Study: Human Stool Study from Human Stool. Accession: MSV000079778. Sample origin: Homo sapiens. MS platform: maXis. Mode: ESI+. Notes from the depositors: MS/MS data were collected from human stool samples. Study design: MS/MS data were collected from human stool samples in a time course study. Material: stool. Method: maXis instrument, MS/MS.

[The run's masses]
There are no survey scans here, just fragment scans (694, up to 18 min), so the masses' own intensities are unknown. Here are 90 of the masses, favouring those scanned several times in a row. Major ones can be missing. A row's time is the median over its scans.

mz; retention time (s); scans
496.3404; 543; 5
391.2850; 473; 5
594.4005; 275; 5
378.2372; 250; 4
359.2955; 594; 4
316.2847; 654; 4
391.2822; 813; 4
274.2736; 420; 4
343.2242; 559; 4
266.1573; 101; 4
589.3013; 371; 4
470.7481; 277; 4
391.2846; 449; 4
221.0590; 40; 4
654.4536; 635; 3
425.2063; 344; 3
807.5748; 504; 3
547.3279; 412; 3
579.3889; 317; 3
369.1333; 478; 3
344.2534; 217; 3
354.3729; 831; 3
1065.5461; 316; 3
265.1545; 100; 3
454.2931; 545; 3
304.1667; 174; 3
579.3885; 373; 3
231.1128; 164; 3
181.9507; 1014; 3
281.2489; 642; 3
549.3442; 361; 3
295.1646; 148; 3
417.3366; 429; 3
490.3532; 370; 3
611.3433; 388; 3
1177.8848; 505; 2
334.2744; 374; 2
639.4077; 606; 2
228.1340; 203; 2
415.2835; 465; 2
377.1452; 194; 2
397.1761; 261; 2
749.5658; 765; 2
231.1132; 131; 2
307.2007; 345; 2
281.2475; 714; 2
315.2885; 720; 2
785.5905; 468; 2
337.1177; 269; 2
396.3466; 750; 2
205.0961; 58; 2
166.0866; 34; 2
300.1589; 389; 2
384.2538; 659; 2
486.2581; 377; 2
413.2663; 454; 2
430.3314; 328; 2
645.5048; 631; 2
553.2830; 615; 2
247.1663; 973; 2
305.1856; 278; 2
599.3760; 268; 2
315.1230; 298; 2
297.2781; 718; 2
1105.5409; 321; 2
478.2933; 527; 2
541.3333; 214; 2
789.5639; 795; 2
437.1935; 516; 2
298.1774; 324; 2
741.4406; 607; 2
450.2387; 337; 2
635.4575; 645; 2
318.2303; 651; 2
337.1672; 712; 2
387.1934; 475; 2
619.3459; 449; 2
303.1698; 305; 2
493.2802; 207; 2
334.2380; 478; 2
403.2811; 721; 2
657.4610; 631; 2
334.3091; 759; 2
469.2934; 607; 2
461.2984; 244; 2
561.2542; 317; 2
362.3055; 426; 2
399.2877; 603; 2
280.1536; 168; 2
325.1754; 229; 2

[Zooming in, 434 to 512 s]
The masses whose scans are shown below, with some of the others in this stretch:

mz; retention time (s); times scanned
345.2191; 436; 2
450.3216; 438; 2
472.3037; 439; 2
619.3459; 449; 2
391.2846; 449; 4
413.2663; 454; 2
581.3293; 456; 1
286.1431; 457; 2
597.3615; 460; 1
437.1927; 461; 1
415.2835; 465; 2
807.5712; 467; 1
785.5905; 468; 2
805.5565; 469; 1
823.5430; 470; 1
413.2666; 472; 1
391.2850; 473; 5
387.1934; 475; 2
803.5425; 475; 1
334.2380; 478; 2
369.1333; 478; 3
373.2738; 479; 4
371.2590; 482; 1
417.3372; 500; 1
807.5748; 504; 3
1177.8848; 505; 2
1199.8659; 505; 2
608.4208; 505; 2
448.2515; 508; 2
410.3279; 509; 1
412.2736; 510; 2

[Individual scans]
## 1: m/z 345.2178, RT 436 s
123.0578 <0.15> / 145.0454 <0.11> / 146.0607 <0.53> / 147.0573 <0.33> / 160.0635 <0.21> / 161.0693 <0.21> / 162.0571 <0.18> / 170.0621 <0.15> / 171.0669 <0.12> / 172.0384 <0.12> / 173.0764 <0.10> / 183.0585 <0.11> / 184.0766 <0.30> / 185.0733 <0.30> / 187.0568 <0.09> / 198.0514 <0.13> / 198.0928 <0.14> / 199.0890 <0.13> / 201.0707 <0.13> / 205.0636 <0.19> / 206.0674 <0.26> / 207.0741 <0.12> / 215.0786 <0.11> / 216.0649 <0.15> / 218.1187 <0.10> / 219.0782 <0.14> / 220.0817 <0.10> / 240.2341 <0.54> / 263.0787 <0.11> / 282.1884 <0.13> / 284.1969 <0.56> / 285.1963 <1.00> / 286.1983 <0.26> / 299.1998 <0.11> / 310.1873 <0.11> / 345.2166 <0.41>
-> Best ion formula, uncertain: C20H29N2O3+. A better scan would help confirm this. Some main peaks are unassigned, so the spectrum may be mixed.

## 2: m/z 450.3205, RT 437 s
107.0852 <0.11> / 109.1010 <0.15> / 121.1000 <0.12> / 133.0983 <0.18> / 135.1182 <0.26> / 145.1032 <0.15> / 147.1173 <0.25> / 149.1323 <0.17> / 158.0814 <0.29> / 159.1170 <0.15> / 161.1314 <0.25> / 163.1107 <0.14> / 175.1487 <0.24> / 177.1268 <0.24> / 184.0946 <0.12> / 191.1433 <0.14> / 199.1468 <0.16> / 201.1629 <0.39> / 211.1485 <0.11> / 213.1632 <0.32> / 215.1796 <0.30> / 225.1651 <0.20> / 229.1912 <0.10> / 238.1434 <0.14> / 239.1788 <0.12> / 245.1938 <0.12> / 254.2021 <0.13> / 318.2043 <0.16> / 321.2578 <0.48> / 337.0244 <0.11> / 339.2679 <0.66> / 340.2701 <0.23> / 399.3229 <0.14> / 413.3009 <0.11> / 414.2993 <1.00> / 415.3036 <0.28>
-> Likely Glycoursodeoxycholic acid, CC(CCC(=O)NCC(=O)O)C1CCC2C3C(O)CC4CC(O)CCC4(C)C3CCC12C (C26H43NO5, [M+H]+).
Annotated peaks:
  m/z 414.2993 C26H40NO3+ (loss of 2 H2O)
  m/z 339.2679 C24H35O+
  m/z 321.2578 C24H33+
  m/z 254.2021 C19H26+•
  m/z 239.1788 C18H23+
  m/z 238.1434 C13H20NO3+
  m/z 225.1651 C17H21+
  m/z 215.1796 C16H23+
  m/z 213.1632 C16H21+
  m/z 211.1485 C16H19+
  m/z 191.1433 C13H19O+
  m/z 177.1268 C12H17O+
  m/z 175.1487 C13H19+
  m/z 159.1170 C12H15+
  m/z 158.0814 C7H12NO3+ from *C(C)CCC(=O)NCC(=O)O
  m/z 149.1323 C11H17+
  m/z 147.1173 C11H15+
  m/z 109.1010 C8H13+
  m/z 107.0852 C8H11+
Possible structures for C26H43NO5 [M+H]+ (probability):
  Glycoursodeoxycholic acid, CC(CCC(=O)NCC(=O)O)C1CCC2C3C(O)CC4CC(O)CCC4(C)C3CCC12C, p=0.80
  glycodeoxycholic acid, CC(CCC(=O)NCC(=O)O)C1CCC2C3CCC4CC(O)CCC4(C)C3CC(O)C12C, p=0.03
  none of these, p=0.17

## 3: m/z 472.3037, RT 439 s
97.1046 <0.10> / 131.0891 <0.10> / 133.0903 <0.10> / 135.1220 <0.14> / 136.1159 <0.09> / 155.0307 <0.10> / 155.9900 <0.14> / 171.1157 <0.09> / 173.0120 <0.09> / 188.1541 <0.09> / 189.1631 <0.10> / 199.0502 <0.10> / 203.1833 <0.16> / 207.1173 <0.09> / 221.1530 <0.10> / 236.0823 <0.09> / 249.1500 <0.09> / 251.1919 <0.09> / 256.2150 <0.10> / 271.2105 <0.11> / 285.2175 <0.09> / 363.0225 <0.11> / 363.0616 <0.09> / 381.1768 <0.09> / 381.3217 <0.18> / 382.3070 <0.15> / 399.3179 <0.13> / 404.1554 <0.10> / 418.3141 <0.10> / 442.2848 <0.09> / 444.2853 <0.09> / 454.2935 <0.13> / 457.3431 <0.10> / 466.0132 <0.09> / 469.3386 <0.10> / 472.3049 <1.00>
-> Appears at about the same time as scan 2, and the two masses fit one molecule, C26H43NO5, as [M+H]+ there and [M+Na]+ here. The ion is then C26H43NNaO5+.

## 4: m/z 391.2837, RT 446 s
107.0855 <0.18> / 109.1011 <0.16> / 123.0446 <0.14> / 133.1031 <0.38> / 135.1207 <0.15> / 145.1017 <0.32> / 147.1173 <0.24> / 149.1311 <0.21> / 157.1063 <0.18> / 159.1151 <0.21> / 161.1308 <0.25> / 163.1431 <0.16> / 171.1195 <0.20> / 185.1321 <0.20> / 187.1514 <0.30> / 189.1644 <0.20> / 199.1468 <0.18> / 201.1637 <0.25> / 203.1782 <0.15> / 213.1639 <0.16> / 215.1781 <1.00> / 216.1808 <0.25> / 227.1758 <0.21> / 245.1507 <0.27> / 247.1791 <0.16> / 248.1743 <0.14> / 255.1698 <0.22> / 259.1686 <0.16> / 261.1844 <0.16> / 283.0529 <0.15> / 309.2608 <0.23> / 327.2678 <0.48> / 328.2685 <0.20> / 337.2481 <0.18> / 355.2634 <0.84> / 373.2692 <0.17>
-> Ion formula C24H39O4+; adduct and structure open.

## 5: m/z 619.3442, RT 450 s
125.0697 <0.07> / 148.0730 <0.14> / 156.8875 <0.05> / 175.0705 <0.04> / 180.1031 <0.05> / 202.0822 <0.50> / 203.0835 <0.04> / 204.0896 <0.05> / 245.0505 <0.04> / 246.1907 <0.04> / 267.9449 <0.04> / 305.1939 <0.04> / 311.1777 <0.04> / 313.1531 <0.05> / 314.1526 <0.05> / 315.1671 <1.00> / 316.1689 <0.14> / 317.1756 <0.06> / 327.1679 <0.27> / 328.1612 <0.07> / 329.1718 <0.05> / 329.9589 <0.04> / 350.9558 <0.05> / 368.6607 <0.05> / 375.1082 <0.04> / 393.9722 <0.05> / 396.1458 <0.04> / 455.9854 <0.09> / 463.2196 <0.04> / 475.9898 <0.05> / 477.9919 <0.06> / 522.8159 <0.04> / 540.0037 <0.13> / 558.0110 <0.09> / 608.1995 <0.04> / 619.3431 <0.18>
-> [M+Na]+ of C33H48N4O6; best candidate, uncertain: Stercobilinogen, CCC1C(=O)NC(Cc2[nH]c(Cc3[nH]c(CC4NC(=O)C(C)C4CC)c(C)c3CCC(=O)O)c(CCC(=O)O)c2C)C1C.
Annotated peaks:
  m/z 619.3431 precursor
  m/z 463.2196 C25H32N2NaO5+
  m/z 396.1458 C22H22NO6+
  m/z 375.1082 C18H16N4NaO4+
  m/z 314.1526 C20H21NNaO+
  m/z 313.1531 C16H22N2NaO3+
  m/z 305.1939 C14H26N4NaO2+
  m/z 245.0505 C5H10N4NaO6+
  m/z 202.0822 C7H12N3O4+
  m/z 180.1031 C10H14NO2+
  m/z 148.0730 C7H11NNaO+
  m/z 125.0697 C4H10N2NaO+
Possible structures for C33H48N4O6 [M+Na]+ (probability):
  Stercobilinogen, CCC1C(=O)NC(Cc2[nH]c(Cc3[nH]c(CC4NC(=O)C(C)C4CC)c(C)c3CCC(=O)O)c(CCC(=O)O)c2C)C1C, p=0.67
  none of these, p=0.33

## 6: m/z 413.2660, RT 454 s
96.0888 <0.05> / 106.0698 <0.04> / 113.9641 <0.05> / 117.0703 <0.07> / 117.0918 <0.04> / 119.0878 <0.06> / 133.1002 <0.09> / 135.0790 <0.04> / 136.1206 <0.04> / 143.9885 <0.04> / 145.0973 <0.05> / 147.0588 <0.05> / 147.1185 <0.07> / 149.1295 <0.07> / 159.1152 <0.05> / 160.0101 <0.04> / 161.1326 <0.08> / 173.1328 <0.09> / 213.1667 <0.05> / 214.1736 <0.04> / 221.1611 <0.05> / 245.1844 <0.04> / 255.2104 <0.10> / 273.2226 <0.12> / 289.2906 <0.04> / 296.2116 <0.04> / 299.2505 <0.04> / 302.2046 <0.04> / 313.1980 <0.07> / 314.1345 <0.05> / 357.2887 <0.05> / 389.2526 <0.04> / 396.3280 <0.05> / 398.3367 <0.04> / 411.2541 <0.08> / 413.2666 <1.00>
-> Likely formula C24H38O4 ([M+Na]+, ion C24H38NaO4+).

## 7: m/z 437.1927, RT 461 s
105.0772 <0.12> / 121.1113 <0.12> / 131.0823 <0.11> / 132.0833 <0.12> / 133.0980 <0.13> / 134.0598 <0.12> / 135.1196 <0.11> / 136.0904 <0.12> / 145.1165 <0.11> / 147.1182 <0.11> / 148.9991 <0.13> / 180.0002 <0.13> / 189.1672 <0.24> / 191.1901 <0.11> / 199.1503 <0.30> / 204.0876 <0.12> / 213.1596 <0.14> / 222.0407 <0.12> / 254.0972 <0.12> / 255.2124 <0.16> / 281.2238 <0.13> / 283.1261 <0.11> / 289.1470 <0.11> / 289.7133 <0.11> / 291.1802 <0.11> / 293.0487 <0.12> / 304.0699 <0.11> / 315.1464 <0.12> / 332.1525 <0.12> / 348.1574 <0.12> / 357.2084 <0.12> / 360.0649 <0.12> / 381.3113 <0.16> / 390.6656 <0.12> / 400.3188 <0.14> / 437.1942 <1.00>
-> Best ion formula, uncertain: C24H30NaO6+. A better scan would help confirm this. Some main peaks are unassigned, so the spectrum may be mixed.

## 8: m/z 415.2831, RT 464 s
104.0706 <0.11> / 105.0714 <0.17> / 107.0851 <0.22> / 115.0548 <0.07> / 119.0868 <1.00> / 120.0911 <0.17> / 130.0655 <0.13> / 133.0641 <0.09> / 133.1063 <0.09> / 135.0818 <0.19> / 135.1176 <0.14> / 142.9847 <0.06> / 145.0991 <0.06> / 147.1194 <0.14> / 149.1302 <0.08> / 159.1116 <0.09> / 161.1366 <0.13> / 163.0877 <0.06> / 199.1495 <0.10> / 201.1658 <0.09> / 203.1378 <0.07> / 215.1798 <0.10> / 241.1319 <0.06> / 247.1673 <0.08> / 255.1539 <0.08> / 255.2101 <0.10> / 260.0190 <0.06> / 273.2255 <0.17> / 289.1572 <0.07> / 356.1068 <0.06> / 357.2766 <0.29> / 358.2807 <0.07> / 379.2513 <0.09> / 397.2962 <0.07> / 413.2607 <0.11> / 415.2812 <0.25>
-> Best ion formula, uncertain: C24H40NaO4+.

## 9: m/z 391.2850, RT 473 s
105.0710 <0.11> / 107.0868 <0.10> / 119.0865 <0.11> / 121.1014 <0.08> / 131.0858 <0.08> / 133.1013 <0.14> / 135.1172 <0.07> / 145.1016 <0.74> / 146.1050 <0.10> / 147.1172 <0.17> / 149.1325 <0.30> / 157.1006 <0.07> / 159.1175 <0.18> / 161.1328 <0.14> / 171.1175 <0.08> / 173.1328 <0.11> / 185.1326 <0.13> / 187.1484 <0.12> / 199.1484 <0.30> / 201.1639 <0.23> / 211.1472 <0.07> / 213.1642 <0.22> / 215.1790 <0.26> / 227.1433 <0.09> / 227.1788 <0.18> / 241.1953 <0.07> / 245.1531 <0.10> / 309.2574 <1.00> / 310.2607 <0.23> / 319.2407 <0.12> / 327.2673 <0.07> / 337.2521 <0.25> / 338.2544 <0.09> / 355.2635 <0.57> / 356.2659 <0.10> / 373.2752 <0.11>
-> 12-Ketolithocholic acid, C24H38O4, [M+H]+, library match (level 2). SMILES O=C(O)CCC(C)C1CCC2C3CCC4CC(O)CCC4(C)C3CC(=O)C12C.
Annotated peaks:
  m/z 373.2752 C24H37O3+ (loss of H2O)
  m/z 355.2635 C24H35O2+ (loss of 2 H2O)
  m/z 337.2521 C24H33O+ (loss of 3 H2O)
  m/z 327.2673 C23H35O+ (loss of CH2O2 + H2O)
  m/z 309.2574 C23H33+
  m/z 245.1531 C16H21O2+
  m/z 241.1953 C18H25+
  m/z 227.1788 C17H23+
  m/z 215.1790 C16H23+
  m/z 213.1642 C16H21+
  m/z 201.1639 C15H21+
  m/z 199.1484 C15H19+
  m/z 187.1484 C14H19+
  m/z 185.1326 C14H17+
  m/z 173.1328 C13H17+
  m/z 171.1175 C13H15+
  m/z 161.1328 C12H17+
  m/z 159.1175 C12H15+
  m/z 157.1006 C12H13+
  m/z 149.1325 C11H17+
  m/z 147.1172 C11H15+
  m/z 145.1016 C11H13+
  m/z 135.1172 C10H15+
  m/z 133.1013 C10H13+
  m/z 131.0858 C10H11+
  m/z 121.1014 C9H13+
  m/z 119.0865 C9H11+
  m/z 105.0710 C8H9+

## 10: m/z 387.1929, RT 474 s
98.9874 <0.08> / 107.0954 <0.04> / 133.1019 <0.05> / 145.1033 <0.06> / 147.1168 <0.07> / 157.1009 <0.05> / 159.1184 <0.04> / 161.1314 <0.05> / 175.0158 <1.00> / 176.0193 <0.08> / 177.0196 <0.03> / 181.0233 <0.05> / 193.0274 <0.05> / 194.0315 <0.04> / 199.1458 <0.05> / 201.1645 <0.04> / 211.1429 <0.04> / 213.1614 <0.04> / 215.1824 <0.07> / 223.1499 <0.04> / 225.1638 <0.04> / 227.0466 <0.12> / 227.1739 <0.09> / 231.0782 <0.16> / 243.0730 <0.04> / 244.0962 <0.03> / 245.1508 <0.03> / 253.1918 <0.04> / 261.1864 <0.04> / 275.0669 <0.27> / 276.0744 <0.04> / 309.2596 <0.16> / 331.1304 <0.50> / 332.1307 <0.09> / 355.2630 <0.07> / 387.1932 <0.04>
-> Best ion formula, uncertain: C21H27N2O5+. A better scan would help confirm this. Some main peaks are unassigned, so the spectrum may be mixed.

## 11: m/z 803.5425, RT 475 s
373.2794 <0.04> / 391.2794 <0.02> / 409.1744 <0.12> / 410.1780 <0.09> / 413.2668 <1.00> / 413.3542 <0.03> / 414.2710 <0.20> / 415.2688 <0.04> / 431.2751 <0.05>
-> Appears at about the same time as scan 9, and the two masses fit one molecule, C24H38O4, as [M+H]+ there and [2M+Na]+ here. The ion is then C48H76NaO8+.
Annotated peaks:
  m/z 431.2751 C33H35+
  m/z 413.2668 C24H38NaO4+

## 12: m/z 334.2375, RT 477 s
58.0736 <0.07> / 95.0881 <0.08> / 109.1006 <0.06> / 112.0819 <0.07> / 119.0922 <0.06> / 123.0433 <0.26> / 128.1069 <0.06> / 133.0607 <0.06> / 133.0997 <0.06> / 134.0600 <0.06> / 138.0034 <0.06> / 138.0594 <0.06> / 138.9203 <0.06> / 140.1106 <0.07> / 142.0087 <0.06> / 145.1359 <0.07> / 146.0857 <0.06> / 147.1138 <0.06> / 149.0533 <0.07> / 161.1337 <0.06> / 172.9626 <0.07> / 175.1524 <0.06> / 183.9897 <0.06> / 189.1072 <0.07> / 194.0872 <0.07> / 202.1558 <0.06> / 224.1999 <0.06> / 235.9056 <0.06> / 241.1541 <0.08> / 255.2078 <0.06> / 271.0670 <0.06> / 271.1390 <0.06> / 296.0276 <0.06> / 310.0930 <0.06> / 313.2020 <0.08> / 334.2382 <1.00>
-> Best ion formula, uncertain: C20H32NO3+.

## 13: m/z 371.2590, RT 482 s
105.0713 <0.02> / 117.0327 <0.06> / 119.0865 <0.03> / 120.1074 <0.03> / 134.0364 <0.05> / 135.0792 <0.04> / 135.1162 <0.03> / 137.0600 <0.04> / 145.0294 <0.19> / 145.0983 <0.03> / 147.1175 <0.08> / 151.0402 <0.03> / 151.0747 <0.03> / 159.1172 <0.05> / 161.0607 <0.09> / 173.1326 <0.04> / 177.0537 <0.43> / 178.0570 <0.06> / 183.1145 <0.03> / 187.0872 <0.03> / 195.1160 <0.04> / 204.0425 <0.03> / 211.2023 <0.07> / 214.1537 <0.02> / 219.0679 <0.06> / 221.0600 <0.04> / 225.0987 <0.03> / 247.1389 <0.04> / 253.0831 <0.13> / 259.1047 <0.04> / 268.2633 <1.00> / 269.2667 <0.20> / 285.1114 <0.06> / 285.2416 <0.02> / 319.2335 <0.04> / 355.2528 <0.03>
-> Ion formula C24H35O3+; adduct and structure open. A better scan would help confirm this. Some main peaks are unassigned, so the spectrum may be mixed.

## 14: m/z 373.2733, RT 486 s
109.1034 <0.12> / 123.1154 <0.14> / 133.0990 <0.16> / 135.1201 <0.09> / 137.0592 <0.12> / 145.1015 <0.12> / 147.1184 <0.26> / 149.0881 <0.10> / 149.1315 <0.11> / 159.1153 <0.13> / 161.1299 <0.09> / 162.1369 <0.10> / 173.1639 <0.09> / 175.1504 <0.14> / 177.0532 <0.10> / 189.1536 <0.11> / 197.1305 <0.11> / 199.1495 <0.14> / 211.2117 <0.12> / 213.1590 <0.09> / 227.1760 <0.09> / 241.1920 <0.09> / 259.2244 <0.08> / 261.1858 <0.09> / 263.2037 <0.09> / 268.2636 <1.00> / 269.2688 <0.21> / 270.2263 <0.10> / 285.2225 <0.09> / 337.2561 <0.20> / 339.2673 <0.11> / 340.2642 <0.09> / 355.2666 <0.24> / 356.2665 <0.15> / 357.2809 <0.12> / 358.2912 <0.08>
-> Ion formula C24H37O3+; adduct and structure open. Some main peaks are unassigned, so the spectrum may be mixed.

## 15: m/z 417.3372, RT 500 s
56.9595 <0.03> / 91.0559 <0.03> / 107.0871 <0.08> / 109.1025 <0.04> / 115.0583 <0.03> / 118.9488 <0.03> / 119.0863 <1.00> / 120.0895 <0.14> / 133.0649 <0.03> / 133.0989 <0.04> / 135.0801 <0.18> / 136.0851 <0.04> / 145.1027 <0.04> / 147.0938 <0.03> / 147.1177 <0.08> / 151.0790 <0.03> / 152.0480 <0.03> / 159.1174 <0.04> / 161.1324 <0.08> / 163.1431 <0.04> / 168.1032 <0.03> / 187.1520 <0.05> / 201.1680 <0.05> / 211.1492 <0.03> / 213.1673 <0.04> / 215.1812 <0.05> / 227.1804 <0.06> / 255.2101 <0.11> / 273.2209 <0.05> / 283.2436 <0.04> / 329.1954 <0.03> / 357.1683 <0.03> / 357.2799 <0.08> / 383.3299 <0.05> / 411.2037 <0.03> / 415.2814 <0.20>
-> Ion formula C27H45O3+; adduct and structure open.
Annotated peaks:
  m/z 357.2799 C24H37O2+ (loss of C3H8O)
  m/z 283.2436 C21H31+
  m/z 273.2209 C19H29O+
  m/z 255.2101 C19H27+
  m/z 227.1804 C17H23+
  m/z 161.1324 C12H17+
  m/z 159.1174 C12H15+
  m/z 147.1177 C11H15+
  m/z 135.0801 C9H11O+
  m/z 119.0863 C9H11+
Possible structures for C27H44O3 [M+H]+ (probability):
  CC1=C(CCC(C)CO)OC2CC3C4CCC5CC(O)CCC5(C)C4CCC3(C)C12, p=0.18
  CC1COC2(CC3C(CC4C5CCC6CC(O)CCC6(C)C5CCC34C)O2)C(C)C1, p=0.07
  Tigogenin, CC1CCC2(OC1)OC1CC3C4CCC5CC(O)CCC5(C)C4CCC3(C)C1C2C, p=0.05
  Secalciferol, C=C1CCC(O)CC1=CC=C1CCCC2(C)C1CCC2C(C)CCC(O)C(C)(C)O, p=0.04
  none of these, p=0.66

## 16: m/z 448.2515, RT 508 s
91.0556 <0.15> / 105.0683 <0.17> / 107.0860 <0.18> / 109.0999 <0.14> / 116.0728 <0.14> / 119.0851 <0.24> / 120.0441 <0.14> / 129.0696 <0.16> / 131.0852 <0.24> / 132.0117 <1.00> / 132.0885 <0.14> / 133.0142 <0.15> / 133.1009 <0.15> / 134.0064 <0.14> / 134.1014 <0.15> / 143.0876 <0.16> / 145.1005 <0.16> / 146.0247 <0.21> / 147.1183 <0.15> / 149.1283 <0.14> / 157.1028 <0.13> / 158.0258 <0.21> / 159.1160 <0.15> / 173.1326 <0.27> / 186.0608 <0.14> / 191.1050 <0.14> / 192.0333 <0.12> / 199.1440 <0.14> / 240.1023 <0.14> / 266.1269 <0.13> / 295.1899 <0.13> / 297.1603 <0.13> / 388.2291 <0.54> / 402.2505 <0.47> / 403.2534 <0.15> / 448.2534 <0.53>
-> Best ion formula, uncertain: C25H38NO4S+.

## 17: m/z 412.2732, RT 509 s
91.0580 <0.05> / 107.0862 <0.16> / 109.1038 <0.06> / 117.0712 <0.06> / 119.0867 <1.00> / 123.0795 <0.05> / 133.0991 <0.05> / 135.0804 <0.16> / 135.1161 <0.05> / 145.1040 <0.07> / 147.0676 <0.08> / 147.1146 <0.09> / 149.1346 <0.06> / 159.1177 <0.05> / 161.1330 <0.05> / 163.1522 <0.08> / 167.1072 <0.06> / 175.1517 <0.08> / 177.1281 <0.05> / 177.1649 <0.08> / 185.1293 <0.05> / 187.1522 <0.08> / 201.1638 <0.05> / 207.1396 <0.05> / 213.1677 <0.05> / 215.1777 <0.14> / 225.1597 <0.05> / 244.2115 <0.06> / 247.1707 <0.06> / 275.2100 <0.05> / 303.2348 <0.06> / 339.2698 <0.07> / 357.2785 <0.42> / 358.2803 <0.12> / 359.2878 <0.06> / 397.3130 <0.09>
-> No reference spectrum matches. Formula: undetermined. Small ions: 161.1330 C12H17+, 159.1177 C12H15+, 107.0862 C8H11+.

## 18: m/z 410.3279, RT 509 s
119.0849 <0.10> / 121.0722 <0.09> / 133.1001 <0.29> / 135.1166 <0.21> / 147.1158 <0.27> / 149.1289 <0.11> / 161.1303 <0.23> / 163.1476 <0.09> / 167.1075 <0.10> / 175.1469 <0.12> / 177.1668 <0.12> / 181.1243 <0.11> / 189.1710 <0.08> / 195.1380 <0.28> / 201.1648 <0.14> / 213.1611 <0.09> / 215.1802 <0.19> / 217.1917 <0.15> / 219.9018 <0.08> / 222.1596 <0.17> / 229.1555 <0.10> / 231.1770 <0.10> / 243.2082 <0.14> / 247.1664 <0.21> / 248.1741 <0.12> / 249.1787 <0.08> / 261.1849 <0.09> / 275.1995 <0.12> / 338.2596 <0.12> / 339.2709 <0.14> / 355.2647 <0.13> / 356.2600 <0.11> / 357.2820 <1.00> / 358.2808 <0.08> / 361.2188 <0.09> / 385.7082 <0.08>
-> Ion formula C24H44NO4+; adduct and structure open.

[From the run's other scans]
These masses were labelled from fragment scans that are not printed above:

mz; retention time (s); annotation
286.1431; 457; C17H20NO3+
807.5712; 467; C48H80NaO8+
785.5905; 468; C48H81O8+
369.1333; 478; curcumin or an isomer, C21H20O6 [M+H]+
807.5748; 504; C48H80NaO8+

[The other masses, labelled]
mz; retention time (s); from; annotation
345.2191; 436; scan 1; tentatively C20H29N2O3+ (the spectrum may be mixed)
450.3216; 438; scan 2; likely Glycoursodeoxycholic acid, C26H43NO5 [M+H]+
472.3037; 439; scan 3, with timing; probably [M+Na]+ of the molecule that gives 450.3216 (likely Glycoursodeoxycholic acid)
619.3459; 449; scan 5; tentatively Stercobilinogen, C33H48N4O6 [M+Na]+
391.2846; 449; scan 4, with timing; probably [M+H]+ of the molecule that gives 413.2663 (C24H38O4)
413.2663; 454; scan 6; probably C24H38O4 [M+Na]+
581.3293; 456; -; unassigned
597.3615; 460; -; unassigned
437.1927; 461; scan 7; tentatively C24H30NaO6+ (the spectrum may be mixed)
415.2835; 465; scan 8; tentatively C24H40NaO4+
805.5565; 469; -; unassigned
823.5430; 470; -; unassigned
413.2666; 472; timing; probably [M+Na]+ of the molecule that gives 391.2850 (putatively 12-Ketolithocholic acid)
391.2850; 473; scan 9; putatively 12-Ketolithocholic acid, C24H38O4 [M+H]+
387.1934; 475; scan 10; tentatively C21H27N2O5+ (the spectrum may be mixed)
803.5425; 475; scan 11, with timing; probably [2M+Na]+ of the molecule that gives 391.2850 (putatively 12-Ketolithocholic acid)
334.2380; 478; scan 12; tentatively C20H32NO3+
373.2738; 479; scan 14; probably C24H37O3+ (the spectrum may be mixed)
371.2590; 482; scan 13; probably C24H35O3+ (the spectrum may be mixed)
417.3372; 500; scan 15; C27H45O3+
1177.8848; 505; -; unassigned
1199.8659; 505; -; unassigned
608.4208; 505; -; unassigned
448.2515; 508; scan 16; tentatively C25H38NO4S+
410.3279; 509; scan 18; probably C24H44NO4+
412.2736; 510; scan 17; unassigned

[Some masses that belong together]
- At 438 s, 2 masses probably come from one molecule, likely Glycoursodeoxycholic acid (C26H43NO5): 450.3216 [M+H]+ and 472.3037 [M+Na]+.
- At 454 s, 2 masses probably come from one molecule, C24H38O4: 413.2663 [M+Na]+ and 391.2846 [M+H]+.
- At 473 s, 3 masses probably come from one molecule, putatively 12-Ketolithocholic acid (C24H38O4): 391.2850 [M+H]+, 413.2666 [M+Na]+ and 803.5425 [2M+Na]+.